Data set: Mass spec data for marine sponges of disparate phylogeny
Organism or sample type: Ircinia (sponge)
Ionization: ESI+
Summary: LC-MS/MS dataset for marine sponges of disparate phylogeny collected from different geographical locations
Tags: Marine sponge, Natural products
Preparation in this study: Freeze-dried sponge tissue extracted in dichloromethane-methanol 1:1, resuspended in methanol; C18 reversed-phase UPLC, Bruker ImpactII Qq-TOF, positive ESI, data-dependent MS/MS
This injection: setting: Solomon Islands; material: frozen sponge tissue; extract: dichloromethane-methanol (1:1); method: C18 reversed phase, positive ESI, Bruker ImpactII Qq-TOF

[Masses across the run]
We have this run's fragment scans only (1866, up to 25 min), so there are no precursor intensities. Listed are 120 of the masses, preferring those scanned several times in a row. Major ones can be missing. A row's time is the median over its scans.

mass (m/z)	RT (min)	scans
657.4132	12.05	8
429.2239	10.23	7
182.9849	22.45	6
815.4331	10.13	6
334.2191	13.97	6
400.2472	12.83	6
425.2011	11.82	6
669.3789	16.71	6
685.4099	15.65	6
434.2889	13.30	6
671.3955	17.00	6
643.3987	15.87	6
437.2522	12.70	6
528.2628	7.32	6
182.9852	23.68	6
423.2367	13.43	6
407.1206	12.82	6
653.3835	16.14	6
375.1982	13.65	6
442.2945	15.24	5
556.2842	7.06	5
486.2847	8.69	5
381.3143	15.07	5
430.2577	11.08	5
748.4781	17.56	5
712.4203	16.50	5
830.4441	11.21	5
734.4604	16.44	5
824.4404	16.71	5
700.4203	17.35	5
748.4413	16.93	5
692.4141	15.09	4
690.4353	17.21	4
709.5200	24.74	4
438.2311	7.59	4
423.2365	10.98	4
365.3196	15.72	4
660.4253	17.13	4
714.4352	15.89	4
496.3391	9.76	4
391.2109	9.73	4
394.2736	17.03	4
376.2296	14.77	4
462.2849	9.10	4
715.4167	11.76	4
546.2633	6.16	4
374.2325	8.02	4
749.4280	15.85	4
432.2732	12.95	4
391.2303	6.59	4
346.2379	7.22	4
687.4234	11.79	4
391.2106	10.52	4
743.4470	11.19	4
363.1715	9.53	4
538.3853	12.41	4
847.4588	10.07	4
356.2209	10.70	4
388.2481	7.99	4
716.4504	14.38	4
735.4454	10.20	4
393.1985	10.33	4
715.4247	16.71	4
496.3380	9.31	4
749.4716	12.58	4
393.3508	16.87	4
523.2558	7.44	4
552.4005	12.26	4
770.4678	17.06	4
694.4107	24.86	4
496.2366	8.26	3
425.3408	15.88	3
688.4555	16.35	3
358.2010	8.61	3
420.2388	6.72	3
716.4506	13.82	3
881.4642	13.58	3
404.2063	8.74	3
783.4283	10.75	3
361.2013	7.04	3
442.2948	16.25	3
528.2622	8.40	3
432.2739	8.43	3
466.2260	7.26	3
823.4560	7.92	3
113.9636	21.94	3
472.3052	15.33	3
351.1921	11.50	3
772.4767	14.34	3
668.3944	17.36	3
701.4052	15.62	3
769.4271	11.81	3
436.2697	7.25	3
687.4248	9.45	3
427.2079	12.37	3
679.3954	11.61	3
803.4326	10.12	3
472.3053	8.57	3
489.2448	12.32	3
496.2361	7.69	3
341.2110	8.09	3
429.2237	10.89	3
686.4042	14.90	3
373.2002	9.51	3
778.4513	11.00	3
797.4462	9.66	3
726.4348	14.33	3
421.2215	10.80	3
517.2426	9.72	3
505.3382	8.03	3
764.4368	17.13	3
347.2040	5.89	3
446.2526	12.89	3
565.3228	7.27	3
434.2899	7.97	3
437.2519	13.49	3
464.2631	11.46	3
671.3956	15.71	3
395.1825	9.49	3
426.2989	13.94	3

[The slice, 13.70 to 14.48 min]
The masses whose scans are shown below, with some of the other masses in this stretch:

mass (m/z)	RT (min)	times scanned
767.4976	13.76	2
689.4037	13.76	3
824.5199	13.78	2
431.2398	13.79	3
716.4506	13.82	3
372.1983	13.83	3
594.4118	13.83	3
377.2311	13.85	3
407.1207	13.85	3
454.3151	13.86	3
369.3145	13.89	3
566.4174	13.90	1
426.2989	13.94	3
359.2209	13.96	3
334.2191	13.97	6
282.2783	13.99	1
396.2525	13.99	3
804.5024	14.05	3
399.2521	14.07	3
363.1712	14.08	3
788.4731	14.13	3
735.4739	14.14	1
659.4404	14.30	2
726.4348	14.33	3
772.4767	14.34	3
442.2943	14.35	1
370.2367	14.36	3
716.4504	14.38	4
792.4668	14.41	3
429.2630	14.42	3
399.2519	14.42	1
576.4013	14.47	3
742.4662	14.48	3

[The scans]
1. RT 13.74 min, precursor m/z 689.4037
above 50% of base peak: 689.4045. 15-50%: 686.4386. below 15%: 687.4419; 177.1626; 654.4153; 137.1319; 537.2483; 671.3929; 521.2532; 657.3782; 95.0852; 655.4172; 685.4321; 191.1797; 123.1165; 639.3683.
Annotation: Losses from the precursor: H2O to 671.3929, CH4O to 657.3782. By mass alone: 123.1165 C9H15+, 95.0852 C7H11+. No formula scored well. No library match.

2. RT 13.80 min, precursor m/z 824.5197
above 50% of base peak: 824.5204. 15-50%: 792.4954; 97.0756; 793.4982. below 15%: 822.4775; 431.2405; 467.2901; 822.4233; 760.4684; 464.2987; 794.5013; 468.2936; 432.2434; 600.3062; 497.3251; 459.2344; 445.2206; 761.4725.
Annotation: Losses from the precursor: CH4O to 792.4954. By mass alone: 97.0756 C5H9N2+. No formula scored well. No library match.

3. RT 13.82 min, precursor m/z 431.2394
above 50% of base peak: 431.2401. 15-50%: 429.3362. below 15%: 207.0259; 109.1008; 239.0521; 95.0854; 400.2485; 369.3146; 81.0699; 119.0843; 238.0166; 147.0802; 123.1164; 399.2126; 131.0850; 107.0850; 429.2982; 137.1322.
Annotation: By mass alone: 131.0850 C10H11+, 123.1164 C9H15+, 109.1008 C8H13+, 95.0854 C7H11+, 81.0699 C6H9+. No formula scored well. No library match.

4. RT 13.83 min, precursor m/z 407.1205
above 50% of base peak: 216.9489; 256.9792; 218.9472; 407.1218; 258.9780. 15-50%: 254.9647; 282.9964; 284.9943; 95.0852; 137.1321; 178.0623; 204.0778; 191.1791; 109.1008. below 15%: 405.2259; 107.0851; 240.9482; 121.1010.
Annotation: Peaks explained: 256.9792 C10H10BrO3+, 254.9647 C10H8BrO3+, 216.9489 C7H6BrO3+. Tentative composition C21H28BrO3+. (p = 0.59)

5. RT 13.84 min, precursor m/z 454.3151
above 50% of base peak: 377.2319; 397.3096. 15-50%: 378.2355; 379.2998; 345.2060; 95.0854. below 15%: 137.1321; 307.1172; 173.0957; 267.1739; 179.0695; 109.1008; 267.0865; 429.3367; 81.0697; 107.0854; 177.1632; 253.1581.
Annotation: Tentative composition C25H44NO6+. (p = 0.65)

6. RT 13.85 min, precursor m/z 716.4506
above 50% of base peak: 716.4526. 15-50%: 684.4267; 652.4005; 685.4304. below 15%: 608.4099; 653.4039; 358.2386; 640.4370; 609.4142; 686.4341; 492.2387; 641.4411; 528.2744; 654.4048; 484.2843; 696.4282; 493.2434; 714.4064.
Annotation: Losses from the precursor: CH4O to 684.4267. Tentative formulas, best first: C44H62NO7+ 0.09. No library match.

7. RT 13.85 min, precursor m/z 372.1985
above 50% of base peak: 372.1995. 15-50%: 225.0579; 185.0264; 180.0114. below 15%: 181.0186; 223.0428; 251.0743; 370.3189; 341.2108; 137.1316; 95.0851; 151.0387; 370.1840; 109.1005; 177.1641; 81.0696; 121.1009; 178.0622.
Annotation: By mass alone: 121.1009 C9H13+, 109.1005 C8H13+, 95.0851 C7H11+, 81.0696 C6H9+. No formula scored well. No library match.

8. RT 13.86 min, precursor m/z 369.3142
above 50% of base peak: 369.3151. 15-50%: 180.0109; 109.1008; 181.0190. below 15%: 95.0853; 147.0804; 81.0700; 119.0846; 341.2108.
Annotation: By mass alone: 109.1008 C8H13+, 95.0853 C7H11+, 81.0700 C6H9+. No formula scored well. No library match.

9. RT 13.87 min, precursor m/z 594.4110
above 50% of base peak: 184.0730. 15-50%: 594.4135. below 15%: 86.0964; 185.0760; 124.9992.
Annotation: Ion C30H61NO8P+, likely [M+H]+ of C30H60NO8P; structure open. (p = 0.93) Class: Glycerophospholipids.

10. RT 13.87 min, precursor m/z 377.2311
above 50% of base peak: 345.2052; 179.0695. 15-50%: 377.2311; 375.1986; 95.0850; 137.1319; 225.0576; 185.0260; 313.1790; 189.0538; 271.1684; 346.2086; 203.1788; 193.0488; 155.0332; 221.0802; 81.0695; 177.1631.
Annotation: Ion C22H33O5+, likely [M+H]+ of C22H32O5; structure open. (p = 0.94)

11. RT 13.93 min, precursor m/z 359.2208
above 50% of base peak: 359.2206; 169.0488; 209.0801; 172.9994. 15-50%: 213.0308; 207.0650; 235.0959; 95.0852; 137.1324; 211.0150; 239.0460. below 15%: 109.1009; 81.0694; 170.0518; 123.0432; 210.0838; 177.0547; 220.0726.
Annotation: Peaks explained: 209.0801 C11H13O4+, 207.0650 C11H11O4+, 169.0488 C8H9O4+. Ion C22H31O4+, likely [M+H]+ of C22H30O4; structure open. (p = 0.86)

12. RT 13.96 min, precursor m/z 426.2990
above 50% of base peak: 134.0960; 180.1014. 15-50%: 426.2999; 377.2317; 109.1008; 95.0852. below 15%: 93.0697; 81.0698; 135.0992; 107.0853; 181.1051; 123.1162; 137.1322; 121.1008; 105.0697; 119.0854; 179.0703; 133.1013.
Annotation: Ion C27H40NO3+, likely [M+H]+ of C27H39NO3; structure open. (p = 0.88).
Structure candidates for C27H39NO3 [M+H]+, most likely first:
  0.44 Spongidepsin, C#CCCCC1CC(C)CCC(C)CC(C)C(=O)N(C)C(Cc2ccccc2)C(=O)O1
  0.56 none of these

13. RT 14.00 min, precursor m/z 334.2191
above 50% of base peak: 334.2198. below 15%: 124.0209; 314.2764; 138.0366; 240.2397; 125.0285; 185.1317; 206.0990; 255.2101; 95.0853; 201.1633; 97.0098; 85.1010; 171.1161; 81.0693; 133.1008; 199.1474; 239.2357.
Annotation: By mass alone: 171.1161 C13H15+, 133.1008 C10H13+, 95.0853 C7H11+, 85.1010 C6H13+, 81.0693 C6H9+. No formula scored well. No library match.

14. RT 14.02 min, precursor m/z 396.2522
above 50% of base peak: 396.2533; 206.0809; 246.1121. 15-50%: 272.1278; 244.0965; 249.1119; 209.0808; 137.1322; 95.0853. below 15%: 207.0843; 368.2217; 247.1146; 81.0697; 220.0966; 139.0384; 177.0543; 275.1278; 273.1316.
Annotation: Losses from the precursor: C2H4 to 368.2217. Ion C25H34NO3+, likely [M+H]+ of C25H33NO3; structure open. (p = 0.82)

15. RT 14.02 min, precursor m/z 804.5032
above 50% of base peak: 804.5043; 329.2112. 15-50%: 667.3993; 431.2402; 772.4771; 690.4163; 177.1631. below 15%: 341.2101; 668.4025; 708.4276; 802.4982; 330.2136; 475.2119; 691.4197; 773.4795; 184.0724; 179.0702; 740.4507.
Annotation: Losses from the precursor: CH4O to 772.4771. No formula scored well. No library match.

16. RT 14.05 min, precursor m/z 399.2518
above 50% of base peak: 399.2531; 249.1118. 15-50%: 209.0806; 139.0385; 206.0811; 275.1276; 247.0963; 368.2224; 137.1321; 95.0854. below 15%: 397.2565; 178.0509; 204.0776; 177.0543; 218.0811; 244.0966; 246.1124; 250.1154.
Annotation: Tentative composition C25H35O4+. (p = 0.65)

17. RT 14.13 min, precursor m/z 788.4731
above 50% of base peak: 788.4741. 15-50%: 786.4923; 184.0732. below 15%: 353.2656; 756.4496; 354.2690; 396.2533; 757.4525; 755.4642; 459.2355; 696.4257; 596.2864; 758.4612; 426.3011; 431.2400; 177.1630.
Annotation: Losses from the precursor: CH2O to 758.4612, CH4O to 756.4496. No formula scored well. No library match.

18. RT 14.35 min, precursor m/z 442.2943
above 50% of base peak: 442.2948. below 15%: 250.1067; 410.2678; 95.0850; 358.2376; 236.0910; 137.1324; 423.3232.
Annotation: Losses from the precursor: CH4O to 410.2678. Assigned product ions: 410.2678 C26H36NO3+, 250.1067 C13H16NO4+. Tentative composition C27H40NO4+. (p = 0.52).
Structure candidates for C27H39NO4 [M+H]+, most likely first:
  0.13 CCCCOc1ccc2c(O)c(OCC=C(C)CCC=C(C)C)c(=O)n(CCCC)c2c1
  0.04 CCCCOc1c(OCC=C(C)CCC=C(C)C)c2ccc(O)cc2n(CCCC)c1=O
  0.04 CCCCOc1c(O)c2ccc(OCC=C(C)CCC=C(C)C)cc2n(CCCC)c1=O
  0.79 none of these

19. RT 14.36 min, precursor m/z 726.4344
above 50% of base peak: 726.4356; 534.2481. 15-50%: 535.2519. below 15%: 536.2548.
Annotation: Tentative formulas, best first: C45H60NO7+ 0.10. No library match.

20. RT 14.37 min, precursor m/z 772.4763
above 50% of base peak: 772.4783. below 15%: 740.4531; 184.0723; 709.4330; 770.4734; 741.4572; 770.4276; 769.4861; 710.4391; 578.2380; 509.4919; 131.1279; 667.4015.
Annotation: Losses from the precursor: CH4O to 740.4531. By mass alone: 131.1279 C5H15N4+. No formula scored well. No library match.

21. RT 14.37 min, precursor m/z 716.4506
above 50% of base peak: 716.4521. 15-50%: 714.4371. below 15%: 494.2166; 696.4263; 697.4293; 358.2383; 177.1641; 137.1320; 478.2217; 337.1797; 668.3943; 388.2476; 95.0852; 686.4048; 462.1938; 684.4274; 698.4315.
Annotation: By mass alone: 95.0852 C7H11+. Tentative formulas, best first: C44H62NO7+ 0.10. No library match.

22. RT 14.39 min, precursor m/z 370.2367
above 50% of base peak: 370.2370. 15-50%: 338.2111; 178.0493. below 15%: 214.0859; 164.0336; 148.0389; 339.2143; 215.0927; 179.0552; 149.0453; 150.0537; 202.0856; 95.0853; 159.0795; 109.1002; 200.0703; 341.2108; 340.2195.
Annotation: Ion C23H32NO3+, likely [M+H]+ of C23H31NO3; structure open. (p = 0.92)

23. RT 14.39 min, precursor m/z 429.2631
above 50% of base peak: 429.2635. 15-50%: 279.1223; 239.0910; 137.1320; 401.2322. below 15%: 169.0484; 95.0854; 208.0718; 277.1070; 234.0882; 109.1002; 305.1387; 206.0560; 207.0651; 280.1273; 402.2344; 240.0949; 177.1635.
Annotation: Losses from the precursor: C2H4 to 401.2322. By mass alone: 95.0854 C7H11+. Tentative formulas, best first: C26H37O5+ 0.69. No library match.

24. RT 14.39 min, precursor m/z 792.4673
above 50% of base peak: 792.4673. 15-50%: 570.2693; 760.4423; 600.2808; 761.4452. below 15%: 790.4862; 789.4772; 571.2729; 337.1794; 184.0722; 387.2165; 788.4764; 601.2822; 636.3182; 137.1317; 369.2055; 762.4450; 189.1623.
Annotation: Losses from the precursor: CH4O to 760.4423. No formula scored well. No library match.

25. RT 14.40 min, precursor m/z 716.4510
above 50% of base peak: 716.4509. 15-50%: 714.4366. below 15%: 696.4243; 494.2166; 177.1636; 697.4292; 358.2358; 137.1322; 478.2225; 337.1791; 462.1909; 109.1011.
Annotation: By mass alone: 109.1011 C8H13+. Tentative formulas, best first: C44H62NO7+ 0.09. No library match.

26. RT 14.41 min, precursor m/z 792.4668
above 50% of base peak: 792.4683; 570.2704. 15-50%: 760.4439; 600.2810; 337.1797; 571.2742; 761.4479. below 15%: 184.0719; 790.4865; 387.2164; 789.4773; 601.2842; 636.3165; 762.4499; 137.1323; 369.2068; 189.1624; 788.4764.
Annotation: No formula scored well. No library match.

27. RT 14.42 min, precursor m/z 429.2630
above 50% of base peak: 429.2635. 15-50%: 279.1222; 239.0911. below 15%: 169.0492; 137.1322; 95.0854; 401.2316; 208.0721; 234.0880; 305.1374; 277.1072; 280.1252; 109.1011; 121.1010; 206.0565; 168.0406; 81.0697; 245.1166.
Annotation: Losses from the precursor: C2H4 to 401.2316. By mass alone: 121.1010 C9H13+, 109.1011 C8H13+, 95.0854 C7H11+, 81.0697 C6H9+. Tentative formulas, best first: C26H37O5+ 0.71. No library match.

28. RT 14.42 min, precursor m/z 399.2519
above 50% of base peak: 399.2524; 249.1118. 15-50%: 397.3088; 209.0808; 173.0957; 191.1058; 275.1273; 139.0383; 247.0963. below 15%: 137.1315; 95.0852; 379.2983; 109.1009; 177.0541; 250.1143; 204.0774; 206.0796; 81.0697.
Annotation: Fragments: 249.1118 C14H17O4+, 209.0808 C11H13O4+, 191.1058 C12H15O2+, 173.0957 C12H13O+. Tentative composition C25H35O4+. (p = 0.58)

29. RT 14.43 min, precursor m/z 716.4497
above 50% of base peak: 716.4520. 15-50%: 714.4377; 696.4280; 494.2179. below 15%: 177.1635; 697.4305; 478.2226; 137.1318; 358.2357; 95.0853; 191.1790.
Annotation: By mass alone: 95.0853 C7H11+. No formula scored well. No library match.

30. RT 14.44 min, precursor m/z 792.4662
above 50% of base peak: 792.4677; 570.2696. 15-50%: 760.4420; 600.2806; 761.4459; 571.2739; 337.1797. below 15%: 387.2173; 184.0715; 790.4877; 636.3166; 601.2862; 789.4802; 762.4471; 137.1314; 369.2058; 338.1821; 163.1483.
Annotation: Losses from the precursor: CH4O to 760.4420. By mass alone: 163.1483 C12H19+. No formula scored well. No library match.

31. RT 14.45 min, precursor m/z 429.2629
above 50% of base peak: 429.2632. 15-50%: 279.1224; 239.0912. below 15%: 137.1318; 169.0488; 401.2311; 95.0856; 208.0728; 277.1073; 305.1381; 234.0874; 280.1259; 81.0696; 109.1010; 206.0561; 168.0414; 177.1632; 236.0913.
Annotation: Losses from the precursor: C2H4 to 401.2311. By mass alone: 109.1010 C8H13+, 95.0856 C7H11+, 81.0696 C6H9+. Tentative formulas, best first: C26H37O5+ 0.68. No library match.

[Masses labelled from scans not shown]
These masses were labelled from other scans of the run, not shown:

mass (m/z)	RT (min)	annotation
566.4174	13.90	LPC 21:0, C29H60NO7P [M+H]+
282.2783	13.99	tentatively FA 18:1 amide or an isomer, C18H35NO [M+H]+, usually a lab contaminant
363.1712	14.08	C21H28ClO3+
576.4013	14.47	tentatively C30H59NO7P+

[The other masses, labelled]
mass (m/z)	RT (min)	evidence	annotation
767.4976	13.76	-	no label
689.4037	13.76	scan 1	no label
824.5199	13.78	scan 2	no label
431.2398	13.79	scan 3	no label
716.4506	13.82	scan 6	no label
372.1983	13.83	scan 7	no label
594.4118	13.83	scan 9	probably C30H60NO8P [M+H]+
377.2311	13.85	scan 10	probably C22H32O5 [M+H]+
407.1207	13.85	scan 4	tentatively C21H28BrO3+
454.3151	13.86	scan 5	tentatively C25H44NO6+
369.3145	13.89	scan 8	no label
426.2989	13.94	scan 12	probably C27H39NO3 [M+H]+
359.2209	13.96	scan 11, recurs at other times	probably C22H30O4 [M+H]+ (perhaps background, or a peak's tail)
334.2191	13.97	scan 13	no label
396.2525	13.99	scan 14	probably C25H33NO3 [M+H]+
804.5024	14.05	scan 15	no label
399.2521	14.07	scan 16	tentatively C25H35O4+
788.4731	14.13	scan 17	no label
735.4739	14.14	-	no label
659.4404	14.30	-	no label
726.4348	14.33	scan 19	no label
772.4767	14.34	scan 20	no label
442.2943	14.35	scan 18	tentatively C27H40NO4+
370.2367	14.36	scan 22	probably C23H31NO3 [M+H]+
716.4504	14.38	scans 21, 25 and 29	no label
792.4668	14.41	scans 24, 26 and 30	no label
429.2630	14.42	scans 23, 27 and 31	no label
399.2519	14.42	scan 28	tentatively C25H35O4+
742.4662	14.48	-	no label